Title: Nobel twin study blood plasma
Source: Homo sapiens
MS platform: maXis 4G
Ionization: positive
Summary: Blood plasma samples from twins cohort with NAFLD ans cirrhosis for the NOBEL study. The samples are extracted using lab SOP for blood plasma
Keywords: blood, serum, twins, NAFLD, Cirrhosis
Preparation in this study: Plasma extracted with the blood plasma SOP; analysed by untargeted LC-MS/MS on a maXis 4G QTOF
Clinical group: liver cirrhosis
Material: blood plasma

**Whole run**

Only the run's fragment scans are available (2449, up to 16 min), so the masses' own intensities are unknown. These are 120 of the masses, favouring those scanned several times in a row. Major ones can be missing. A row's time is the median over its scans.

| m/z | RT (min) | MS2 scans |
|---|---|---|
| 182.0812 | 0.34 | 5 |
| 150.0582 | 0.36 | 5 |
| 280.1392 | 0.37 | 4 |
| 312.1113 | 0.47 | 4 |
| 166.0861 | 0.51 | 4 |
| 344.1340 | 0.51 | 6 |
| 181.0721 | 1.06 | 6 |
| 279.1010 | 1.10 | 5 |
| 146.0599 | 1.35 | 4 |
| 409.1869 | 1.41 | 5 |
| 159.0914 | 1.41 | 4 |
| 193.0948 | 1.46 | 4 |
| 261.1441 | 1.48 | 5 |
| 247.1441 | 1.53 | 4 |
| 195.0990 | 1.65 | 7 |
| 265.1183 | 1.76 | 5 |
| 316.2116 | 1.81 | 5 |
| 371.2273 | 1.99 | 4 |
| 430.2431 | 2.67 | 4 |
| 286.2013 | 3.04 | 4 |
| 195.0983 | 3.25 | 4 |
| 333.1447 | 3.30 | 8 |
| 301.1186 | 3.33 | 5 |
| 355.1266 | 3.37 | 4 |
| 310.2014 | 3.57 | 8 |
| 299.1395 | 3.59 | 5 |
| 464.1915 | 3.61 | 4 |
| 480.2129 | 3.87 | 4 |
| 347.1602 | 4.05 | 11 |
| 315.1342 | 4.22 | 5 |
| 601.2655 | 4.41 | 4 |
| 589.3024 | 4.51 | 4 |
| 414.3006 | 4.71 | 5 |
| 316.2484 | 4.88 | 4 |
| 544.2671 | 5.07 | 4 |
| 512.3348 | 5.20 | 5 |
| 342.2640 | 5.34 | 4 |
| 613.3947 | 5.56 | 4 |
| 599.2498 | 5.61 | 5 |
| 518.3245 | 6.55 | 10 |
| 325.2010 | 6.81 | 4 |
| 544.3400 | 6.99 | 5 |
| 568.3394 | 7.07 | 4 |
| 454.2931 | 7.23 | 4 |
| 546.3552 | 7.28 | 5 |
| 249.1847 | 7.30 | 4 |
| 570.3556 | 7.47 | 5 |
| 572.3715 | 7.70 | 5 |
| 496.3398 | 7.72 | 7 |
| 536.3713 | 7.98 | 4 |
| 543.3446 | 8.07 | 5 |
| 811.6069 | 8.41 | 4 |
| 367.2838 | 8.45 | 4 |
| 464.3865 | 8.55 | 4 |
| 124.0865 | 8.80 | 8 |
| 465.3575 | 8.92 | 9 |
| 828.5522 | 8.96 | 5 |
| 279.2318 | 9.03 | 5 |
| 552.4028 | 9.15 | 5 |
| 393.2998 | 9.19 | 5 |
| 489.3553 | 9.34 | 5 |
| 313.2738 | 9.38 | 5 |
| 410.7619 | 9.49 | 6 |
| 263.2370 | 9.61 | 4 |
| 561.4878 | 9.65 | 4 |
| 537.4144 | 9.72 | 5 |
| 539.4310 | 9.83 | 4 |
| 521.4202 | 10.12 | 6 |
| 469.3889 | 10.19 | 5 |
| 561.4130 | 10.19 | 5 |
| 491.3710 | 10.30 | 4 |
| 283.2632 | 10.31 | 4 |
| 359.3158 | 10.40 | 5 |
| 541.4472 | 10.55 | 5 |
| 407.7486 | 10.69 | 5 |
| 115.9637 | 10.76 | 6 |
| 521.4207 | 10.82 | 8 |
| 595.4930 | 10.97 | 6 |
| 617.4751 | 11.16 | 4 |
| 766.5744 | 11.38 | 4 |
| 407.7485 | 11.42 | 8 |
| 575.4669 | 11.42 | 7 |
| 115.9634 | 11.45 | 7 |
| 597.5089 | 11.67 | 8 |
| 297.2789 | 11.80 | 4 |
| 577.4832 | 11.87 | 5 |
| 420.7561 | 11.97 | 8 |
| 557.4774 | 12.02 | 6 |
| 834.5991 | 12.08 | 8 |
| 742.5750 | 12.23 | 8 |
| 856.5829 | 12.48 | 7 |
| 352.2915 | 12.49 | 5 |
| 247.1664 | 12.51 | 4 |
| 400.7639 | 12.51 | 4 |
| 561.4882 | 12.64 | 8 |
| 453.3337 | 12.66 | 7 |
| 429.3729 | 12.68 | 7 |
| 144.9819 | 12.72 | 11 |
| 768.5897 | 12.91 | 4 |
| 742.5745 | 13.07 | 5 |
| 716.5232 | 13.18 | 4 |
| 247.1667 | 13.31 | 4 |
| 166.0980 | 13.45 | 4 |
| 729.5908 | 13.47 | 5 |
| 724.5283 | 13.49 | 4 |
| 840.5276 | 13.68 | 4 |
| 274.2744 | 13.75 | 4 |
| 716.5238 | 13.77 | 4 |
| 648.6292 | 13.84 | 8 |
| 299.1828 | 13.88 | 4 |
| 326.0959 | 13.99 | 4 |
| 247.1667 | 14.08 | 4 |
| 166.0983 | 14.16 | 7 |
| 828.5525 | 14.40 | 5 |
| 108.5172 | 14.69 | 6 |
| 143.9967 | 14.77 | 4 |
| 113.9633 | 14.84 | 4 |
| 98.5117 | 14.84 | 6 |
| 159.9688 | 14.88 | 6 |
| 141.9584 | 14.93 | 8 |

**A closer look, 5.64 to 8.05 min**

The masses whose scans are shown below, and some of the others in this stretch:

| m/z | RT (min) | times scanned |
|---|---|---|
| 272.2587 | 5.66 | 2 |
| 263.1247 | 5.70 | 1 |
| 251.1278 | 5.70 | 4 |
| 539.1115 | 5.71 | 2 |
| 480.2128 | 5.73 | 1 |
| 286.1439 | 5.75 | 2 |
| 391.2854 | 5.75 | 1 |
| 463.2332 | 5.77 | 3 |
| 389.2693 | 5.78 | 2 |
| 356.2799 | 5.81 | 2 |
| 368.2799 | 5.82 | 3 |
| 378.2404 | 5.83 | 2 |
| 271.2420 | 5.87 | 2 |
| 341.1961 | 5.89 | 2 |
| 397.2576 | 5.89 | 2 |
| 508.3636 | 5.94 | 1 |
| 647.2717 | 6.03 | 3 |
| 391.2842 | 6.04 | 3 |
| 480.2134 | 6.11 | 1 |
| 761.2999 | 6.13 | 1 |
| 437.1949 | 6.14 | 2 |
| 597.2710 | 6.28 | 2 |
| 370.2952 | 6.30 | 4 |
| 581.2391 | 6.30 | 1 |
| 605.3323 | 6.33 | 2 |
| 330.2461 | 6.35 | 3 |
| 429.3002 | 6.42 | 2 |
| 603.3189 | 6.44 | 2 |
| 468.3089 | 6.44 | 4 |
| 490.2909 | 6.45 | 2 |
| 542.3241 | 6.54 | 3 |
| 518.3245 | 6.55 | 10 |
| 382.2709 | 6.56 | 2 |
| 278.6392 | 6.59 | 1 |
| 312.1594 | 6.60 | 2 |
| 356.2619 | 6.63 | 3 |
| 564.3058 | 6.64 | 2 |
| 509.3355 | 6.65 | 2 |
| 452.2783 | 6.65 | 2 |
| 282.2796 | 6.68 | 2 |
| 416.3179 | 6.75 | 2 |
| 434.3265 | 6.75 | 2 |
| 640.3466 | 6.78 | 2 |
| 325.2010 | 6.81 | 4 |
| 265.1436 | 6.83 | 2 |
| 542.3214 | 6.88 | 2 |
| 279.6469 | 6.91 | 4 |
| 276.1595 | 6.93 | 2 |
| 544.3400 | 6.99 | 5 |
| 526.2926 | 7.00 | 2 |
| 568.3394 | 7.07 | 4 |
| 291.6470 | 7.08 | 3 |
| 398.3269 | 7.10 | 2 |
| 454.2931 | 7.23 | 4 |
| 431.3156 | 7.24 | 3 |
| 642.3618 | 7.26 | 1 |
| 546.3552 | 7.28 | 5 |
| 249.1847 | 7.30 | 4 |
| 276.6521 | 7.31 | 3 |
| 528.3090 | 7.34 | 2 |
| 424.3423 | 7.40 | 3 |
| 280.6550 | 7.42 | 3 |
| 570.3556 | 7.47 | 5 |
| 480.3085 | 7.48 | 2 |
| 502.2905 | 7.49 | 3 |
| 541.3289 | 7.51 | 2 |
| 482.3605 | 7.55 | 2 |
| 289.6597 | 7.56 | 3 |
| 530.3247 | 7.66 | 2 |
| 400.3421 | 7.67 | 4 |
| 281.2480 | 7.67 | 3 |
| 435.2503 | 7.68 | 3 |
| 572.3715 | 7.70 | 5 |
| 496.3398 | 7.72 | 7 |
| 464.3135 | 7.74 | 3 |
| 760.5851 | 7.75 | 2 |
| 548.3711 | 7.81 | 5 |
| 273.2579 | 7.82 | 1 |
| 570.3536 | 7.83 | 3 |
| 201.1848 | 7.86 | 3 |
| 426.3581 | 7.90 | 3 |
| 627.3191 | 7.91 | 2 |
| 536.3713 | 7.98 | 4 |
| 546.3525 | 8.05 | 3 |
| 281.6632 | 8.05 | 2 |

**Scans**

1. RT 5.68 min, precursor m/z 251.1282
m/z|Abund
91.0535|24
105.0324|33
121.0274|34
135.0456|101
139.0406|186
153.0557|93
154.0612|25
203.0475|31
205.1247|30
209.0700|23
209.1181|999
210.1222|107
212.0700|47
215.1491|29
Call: The ion is C14H19O4+. A better scan would help confirm this.

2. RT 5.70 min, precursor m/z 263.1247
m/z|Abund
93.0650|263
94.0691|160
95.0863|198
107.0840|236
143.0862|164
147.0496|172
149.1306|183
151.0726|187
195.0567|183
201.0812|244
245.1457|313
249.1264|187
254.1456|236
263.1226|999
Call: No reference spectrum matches. Formula: undetermined.

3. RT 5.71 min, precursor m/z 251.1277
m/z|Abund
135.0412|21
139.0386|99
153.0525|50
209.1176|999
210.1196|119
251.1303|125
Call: Ion C14H19O4+, likely [M+H]+ of C14H18O4; structure open. A better scan would help confirm this.
Peak assignments: m/z 209.1176 C12H17O3+ (loss of C2H2O) | m/z 139.0386 C7H7O3+ (loss of C7H12O)

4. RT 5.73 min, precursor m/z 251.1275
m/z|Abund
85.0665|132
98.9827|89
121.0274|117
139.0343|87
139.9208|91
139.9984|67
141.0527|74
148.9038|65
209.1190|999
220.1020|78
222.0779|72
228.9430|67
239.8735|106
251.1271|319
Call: The ion is C14H19O4+. A better scan would help confirm this.

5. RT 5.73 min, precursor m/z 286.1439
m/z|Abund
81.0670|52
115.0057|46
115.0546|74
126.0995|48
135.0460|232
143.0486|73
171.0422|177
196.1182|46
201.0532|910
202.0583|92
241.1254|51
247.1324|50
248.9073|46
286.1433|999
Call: The ion is C17H20NO3+. A better scan would help confirm this.
Peak assignments: m/z 286.1433 precursor | m/z 247.1324 C15H19O3+ (loss of C2HN) | m/z 201.0532 C12H9O3+ (loss of C5H11N) | m/z 143.0486 C10H7O+ (loss of C7H13NO2) | m/z 115.0546 C9H7+ (loss of C8H13NO3)

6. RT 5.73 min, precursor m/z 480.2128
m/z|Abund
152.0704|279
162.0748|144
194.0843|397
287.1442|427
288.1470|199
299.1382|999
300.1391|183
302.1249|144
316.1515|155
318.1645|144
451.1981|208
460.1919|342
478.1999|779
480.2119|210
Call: Best ion formula, uncertain: C26H30N3O6+.

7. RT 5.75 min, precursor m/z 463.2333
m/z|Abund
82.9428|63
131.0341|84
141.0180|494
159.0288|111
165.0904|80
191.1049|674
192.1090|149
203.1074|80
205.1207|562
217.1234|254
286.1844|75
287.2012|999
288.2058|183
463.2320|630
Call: Best ion formula, uncertain: C25H35O8+. A better scan would help confirm this.

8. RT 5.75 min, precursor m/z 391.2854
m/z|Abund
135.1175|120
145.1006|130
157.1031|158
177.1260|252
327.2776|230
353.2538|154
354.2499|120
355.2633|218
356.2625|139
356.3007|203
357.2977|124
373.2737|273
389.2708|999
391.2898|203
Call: The ion is C24H39O4+. A better scan would help confirm this.

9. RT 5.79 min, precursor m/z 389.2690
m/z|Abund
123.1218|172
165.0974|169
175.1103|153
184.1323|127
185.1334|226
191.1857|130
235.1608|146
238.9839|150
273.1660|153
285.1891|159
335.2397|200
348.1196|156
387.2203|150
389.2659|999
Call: Best ion formula, uncertain: C24H37O4+. A better scan would help confirm this. Much of the strong signal is not assigned to this ion.

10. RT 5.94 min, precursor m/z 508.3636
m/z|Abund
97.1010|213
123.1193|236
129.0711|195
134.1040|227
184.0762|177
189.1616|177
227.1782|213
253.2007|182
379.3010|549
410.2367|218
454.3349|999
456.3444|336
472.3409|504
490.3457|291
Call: Best ion formula, uncertain: C29H50NO6+.

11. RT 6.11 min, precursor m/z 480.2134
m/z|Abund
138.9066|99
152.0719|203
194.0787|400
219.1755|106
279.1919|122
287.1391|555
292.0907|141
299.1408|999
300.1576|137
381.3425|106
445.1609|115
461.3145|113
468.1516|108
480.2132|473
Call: Best ion formula, uncertain: C26H30N3O6+. A better scan would help confirm this.
Peak assignments: m/z 480.2132 precursor | m/z 299.1408 C20H17N3+• | m/z 287.1391 C16H19N2O3+ (loss of C10H11NO3)

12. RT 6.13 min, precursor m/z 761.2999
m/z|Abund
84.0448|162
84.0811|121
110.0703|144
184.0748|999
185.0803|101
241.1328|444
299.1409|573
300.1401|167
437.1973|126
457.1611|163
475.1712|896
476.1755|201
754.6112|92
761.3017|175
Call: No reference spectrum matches. Formula: undetermined. Small ions: 84.0811 C5H10N+.

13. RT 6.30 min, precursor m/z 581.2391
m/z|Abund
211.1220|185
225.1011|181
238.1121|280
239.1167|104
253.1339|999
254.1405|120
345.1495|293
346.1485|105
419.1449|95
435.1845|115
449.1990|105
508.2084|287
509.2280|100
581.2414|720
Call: Best ion formula, uncertain: C33H33N4O6+. This ion alone may not settle the call.
Peak assignments: m/z 581.2414 precursor | m/z 509.2280 C31H31N3O4+• | m/z 508.2084 C30H28N4O4+• | m/z 435.1845 C32H23N2+ | m/z 345.1495 C26H19N+• | m/z 254.1405 C16H18N2O+• | m/z 253.1339 C16H17N2O+ | m/z 225.1011 C14H13N2O+ | m/z 211.1220 C14H15N2+

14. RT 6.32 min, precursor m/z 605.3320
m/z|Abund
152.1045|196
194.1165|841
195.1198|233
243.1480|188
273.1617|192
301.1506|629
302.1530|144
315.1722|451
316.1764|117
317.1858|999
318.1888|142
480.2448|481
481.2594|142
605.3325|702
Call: Ion C34H45N4O6+, likely [M+H]+ of C34H44N4O6; structure open. A better scan would help confirm this.
Peak assignments: m/z 605.3325 precursor | m/z 481.2594 C32H35NO3+• | m/z 317.1858 C18H25N2O3+ | m/z 315.1722 C21H21N3+• | m/z 301.1506 C12H21N4O5+ | m/z 243.1480 C15H19N2O+ | m/z 194.1165 C11H16NO2+ | m/z 152.1045 C7H12N4+•

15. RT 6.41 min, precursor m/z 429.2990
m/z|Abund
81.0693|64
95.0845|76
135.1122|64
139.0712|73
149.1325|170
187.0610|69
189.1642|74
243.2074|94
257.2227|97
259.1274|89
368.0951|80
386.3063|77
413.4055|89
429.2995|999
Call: Best ion formula, uncertain: C27H41O4+. A better scan would help confirm this.

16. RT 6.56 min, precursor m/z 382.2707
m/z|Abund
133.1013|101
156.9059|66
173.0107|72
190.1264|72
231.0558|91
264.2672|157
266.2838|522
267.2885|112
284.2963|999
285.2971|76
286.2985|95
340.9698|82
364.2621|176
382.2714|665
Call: Best ion formula, uncertain: C18H41NO5P+.

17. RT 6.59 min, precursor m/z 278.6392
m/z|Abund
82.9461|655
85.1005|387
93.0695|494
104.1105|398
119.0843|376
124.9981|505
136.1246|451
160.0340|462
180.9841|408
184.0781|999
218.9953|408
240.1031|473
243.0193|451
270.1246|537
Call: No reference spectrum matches. Formula: undetermined.

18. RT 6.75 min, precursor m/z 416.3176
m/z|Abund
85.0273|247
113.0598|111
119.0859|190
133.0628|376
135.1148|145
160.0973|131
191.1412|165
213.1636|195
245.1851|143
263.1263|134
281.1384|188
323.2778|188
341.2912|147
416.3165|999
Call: The ion is C26H42NO3+. A better scan would help confirm this.

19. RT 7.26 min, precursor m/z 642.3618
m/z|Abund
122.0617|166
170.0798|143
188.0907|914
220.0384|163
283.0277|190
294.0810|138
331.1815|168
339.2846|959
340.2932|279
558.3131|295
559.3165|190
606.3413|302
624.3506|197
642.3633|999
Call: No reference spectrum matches. Formula: undetermined. Losses from the precursor: H2O to 624.3506.

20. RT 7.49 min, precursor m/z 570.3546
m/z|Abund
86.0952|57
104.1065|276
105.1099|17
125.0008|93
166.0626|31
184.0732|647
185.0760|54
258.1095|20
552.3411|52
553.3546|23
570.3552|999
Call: [M+H]+ of LPC 22:5, C30H52NO7P (rule-based lipid annotation).
Peak assignments: m/z 570.3552 precursor | m/z 184.0732 C5H15NO4P+ | m/z 166.0626 C5H13NO3P+ | m/z 104.1065 C5H14NO+

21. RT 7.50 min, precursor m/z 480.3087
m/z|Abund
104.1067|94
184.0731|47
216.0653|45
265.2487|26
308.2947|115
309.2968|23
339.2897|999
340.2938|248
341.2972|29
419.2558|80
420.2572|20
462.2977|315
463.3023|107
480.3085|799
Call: LPE 18:1, C23H46NO7P, [M+H]+; lysophosphatidylethanolamine by its class-specific fragments.
Peak assignments: m/z 480.3085 precursor | m/z 462.2977 C23H45NO6P+ (loss of H2O) | m/z 419.2558 C21H40O6P+ (loss of C2H7NO) | m/z 308.2947 C20H38NO+ (loss of C3H9O6P)

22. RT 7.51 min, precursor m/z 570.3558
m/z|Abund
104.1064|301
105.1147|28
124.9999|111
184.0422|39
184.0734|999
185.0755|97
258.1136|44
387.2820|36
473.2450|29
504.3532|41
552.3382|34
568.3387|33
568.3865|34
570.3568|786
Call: Fragments are those of a lysophosphatidylcholine. Mass fits LPC 22:5, C30H52NO7P, as [M+H]+. Double-bond position and branching are not determined.
Peak assignments: m/z 570.3568 precursor | m/z 184.0734 C5H15NO4P+ | m/z 124.9999 C2H6O4P+ | m/z 104.1064 C5H14NO+

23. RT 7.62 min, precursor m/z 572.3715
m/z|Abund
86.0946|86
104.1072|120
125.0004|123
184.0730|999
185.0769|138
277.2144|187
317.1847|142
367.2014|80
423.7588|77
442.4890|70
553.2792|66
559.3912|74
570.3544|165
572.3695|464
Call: Fragments are those of a lysophosphatidylcholine. Mass fits LPC 22:4, C30H54NO7P, as [M+H]+.
Peak assignments: m/z 572.3695 precursor | m/z 367.2014 C20H32O4P+ | m/z 184.0730 C5H15NO4P+ | m/z 125.0004 C2H6O4P+ | m/z 104.1072 C5H14NO+

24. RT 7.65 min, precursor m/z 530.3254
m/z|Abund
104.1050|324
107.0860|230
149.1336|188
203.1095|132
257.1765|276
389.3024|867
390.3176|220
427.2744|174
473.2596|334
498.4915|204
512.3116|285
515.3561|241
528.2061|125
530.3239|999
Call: lysophosphatidylethanolamine; LPE 22:4; C27H48NO7P; [M+H]+. The chain is known only by its carbons and double bonds.
Peak assignments: m/z 530.3239 precursor | m/z 512.3116 C27H47NO6P+ (loss of H2O) | m/z 257.1765 C17H23NO+• | m/z 107.0860 C8H11+

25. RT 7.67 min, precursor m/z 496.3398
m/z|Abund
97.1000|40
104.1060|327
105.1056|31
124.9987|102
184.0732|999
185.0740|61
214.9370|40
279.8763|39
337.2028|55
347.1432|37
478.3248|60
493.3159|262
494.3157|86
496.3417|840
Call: [M+H]+ of LPC 16:0, C24H50NO7P (rule-based lipid annotation). The spectrum gives chain length, not branching or attachment site.
Peak assignments: m/z 496.3417 precursor | m/z 184.0732 C5H15NO4P+ | m/z 124.9987 C2H6O4P+ | m/z 104.1060 C5H14NO+ | m/z 97.1000 C7H13+

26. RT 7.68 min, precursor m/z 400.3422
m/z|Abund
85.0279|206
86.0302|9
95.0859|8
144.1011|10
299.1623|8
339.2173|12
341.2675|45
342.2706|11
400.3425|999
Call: CAR 16:0, C23H45NO4, [M+H]+; acylcarnitine by its class-specific fragments.
Peak assignments: m/z 400.3425 precursor | m/z 341.2675 C20H37O4+ (loss of C3H9N) | m/z 144.1011 C7H14NO2+ | m/z 95.0859 C7H11+ | m/z 85.0279 C4H5O2+

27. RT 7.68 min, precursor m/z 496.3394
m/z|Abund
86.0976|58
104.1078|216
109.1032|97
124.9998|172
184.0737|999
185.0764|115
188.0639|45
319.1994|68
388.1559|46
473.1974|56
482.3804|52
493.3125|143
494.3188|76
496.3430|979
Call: lysophosphatidylcholine; LPC 16:0; C24H50NO7P; [M+H]+. The spectrum gives chain length, not branching or attachment site.
Peak assignments: m/z 496.3430 precursor | m/z 184.0737 C5H15NO4P+ | m/z 124.9998 C2H6O4P+

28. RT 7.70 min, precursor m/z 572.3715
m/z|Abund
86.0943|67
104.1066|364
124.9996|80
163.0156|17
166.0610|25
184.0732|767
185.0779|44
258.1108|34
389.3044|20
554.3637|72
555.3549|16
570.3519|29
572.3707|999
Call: Fragments are those of a lysophosphatidylcholine. Mass fits LPC 22:4, C30H54NO7P, as [M+H]+. Double-bond position and branching are not determined.
Peak assignments: m/z 572.3707 precursor | m/z 184.0732 C5H15NO4P+ | m/z 124.9996 C2H6O4P+ | m/z 104.1066 C5H14NO+

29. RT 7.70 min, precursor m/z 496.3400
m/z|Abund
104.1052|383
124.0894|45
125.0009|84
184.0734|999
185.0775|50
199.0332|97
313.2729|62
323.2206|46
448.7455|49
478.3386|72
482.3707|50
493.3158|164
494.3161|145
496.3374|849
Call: The ion is C24H51NO7P+.
Peak assignments: m/z 496.3374 precursor | m/z 313.2729 C19H37O3+ (loss of C5H14NO4P) | m/z 184.0734 C5H15NO4P+

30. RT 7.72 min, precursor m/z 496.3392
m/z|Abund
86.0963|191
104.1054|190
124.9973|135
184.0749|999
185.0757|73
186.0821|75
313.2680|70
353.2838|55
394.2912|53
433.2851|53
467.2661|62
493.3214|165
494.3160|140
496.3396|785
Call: The ion is C24H51NO7P+. Likely class: Glycerophospholipids.
Peak assignments: m/z 496.3396 precursor | m/z 184.0749 C12H10NO+ | m/z 86.0963 C5H12N+

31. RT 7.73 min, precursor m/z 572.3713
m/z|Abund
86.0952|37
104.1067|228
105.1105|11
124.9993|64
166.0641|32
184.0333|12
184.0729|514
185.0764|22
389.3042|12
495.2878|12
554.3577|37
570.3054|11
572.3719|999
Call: Fragments are those of a lysophosphatidylcholine. Mass fits LPC 22:4, C30H54NO7P, as [M+H]+. The chain is known only by its carbons and double bonds.
Peak assignments: m/z 572.3719 precursor | m/z 554.3577 C30H53NO6P+ (loss of H2O) | m/z 184.0729 C5H15NO4P+ | m/z 166.0641 C12H8N+ | m/z 124.9993 C2H6O4P+ | m/z 104.1067 C5H14NO+

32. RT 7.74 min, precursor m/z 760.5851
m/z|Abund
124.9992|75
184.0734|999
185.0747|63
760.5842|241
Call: phosphatidylcholine; PC 34:1; C42H82NO8P; [M+H]+. Only the total of carbons and double bonds is known.
Peak assignments: m/z 760.5842 precursor | m/z 184.0734 C5H15NO4P+ | m/z 124.9992 C2H6O4P+

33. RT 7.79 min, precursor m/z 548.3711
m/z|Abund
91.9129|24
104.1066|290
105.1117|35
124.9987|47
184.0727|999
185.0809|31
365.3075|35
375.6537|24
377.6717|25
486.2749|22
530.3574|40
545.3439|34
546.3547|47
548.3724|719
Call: Lipid: LPC 20:2 (C28H54NO7P, [M+H]+).
Peak assignments: m/z 548.3724 precursor | m/z 530.3574 C28H53NO6P+ (loss of H2O) | m/z 184.0727 C5H15NO4P+ | m/z 124.9987 C2H6O4P+ | m/z 104.1066 C5H14NO+

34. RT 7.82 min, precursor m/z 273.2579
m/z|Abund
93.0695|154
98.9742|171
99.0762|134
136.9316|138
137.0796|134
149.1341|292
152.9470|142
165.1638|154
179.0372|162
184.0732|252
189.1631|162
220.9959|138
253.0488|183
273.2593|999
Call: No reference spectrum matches. Formula: undetermined. Small ions: 165.1638 C12H21+, 93.0695 C7H9+.

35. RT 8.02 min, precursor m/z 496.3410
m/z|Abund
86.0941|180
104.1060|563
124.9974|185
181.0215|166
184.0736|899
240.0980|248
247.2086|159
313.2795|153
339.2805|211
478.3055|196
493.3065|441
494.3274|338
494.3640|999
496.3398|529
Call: [M+H]+ of LPC 16:0, C24H50NO7P (rule-based lipid annotation).
Peak assignments: m/z 496.3398 precursor | m/z 240.0980 C8H19NO5P+ | m/z 184.0736 C5H15NO4P+ | m/z 104.1060 C5H14NO+

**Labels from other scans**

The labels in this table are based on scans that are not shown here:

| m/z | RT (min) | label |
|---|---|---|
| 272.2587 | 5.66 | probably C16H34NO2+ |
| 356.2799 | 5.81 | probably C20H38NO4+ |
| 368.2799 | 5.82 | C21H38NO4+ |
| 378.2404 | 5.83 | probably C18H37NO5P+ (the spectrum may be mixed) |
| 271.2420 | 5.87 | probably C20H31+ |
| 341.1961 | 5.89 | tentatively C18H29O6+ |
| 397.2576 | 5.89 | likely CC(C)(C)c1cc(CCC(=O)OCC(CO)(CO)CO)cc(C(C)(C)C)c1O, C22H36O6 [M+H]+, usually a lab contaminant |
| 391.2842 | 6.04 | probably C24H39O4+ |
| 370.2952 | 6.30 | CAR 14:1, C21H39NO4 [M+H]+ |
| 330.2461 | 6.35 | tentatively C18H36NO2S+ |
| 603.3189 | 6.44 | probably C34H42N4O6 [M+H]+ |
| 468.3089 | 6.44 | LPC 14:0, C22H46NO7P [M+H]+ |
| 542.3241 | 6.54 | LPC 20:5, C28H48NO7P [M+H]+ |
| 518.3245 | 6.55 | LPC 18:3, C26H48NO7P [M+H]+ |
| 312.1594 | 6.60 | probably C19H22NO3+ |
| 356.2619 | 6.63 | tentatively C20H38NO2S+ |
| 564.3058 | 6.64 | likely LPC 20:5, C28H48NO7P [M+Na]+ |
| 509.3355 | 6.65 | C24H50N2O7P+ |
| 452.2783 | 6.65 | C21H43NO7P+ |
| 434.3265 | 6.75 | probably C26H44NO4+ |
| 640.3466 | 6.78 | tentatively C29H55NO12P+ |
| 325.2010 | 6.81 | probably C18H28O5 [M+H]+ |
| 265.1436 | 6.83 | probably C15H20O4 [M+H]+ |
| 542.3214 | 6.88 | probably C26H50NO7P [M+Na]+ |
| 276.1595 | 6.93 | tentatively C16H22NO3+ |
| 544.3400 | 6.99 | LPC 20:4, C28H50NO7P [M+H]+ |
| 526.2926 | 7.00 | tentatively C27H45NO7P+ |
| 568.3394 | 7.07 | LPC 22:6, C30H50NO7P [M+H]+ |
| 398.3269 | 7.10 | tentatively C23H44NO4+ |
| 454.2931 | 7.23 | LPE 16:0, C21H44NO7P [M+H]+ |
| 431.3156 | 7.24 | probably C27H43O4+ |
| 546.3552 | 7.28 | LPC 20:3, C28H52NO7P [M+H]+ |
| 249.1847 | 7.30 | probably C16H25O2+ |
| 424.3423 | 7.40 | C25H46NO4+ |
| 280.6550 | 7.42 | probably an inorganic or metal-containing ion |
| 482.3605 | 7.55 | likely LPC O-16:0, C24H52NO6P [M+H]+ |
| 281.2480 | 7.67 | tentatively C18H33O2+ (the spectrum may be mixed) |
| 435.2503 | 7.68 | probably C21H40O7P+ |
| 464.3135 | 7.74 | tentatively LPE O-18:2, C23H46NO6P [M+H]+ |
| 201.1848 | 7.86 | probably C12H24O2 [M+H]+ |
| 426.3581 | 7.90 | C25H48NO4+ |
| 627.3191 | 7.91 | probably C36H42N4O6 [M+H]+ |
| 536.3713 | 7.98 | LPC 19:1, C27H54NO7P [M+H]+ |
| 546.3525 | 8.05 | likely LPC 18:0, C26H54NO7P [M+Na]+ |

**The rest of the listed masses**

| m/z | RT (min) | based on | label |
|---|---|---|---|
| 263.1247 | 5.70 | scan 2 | unknown |
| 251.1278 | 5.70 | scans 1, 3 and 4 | probably C14H18O4 [M+H]+ |
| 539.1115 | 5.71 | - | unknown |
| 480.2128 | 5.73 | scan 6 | tentatively C26H30N3O6+ |
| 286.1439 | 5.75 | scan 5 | probably C17H20NO3+ |
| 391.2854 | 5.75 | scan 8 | probably C24H39O4+ |
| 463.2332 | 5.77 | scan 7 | tentatively C25H35O8+ |
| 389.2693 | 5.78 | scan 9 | tentatively C24H37O4+ (the spectrum may be mixed) |
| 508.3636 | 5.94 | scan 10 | tentatively C29H50NO6+ |
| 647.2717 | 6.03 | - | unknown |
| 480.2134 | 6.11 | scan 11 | tentatively C26H30N3O6+ |
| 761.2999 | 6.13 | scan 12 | unknown |
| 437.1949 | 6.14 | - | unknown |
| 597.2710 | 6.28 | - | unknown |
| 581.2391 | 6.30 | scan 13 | tentatively C33H33N4O6+ |
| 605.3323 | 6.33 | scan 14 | probably C34H44N4O6 [M+H]+ |
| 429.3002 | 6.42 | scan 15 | tentatively C27H41O4+ |
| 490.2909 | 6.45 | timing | probably [M+Na]+ of the molecule that gives 468.3089 (LPC 14:0) |
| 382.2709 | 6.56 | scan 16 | tentatively C18H41NO5P+ |
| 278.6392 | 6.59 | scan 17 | unknown |
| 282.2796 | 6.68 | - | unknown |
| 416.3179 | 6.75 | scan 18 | probably C26H42NO3+ |
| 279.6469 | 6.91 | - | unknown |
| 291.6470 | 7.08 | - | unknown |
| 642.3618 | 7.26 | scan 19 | unknown |
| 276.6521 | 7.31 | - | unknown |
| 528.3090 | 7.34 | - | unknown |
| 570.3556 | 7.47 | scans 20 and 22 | LPC 22:5, C30H52NO7P [M+H]+ |
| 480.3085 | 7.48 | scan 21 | LPE 18:1, C23H46NO7P [M+H]+ |
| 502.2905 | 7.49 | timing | probably [M+Na]+ of the molecule that gives 480.3085 (LPE 18:1) |
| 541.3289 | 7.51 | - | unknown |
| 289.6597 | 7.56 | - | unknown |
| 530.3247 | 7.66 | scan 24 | LPE 22:4, C27H48NO7P [M+H]+ |
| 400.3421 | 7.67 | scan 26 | CAR 16:0, C23H45NO4 [M+H]+ |
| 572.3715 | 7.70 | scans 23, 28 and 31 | LPC 22:4, C30H54NO7P [M+H]+ |
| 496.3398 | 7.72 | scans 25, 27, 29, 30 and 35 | LPC 16:0, C24H50NO7P [M+H]+ |
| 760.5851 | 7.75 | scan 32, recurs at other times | PC 34:1, C42H82NO8P [M+H]+ (perhaps background, or a peak's tail) |
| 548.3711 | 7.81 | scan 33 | LPC 20:2, C28H54NO7P [M+H]+ |
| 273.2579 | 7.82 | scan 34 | unknown |
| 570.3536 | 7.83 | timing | probably [M+Na]+ of the molecule that gives 548.3711 (LPC 20:2) |
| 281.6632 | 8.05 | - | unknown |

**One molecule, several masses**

- At 6.44 min, 2 masses probably come from one molecule, LPC 14:0 (C22H46NO7P): 468.3089 [M+H]+ and 490.2909 [M+Na]+.
- At 7.48 min, 2 masses probably come from one molecule, LPE 18:1 (C23H46NO7P): 480.3085 [M+H]+ and 502.2905 [M+Na]+.
- At 7.81 min, 2 masses probably come from one molecule, LPC 20:2 (C28H54NO7P): 548.3711 [M+H]+ and 570.3536 [M+Na]+.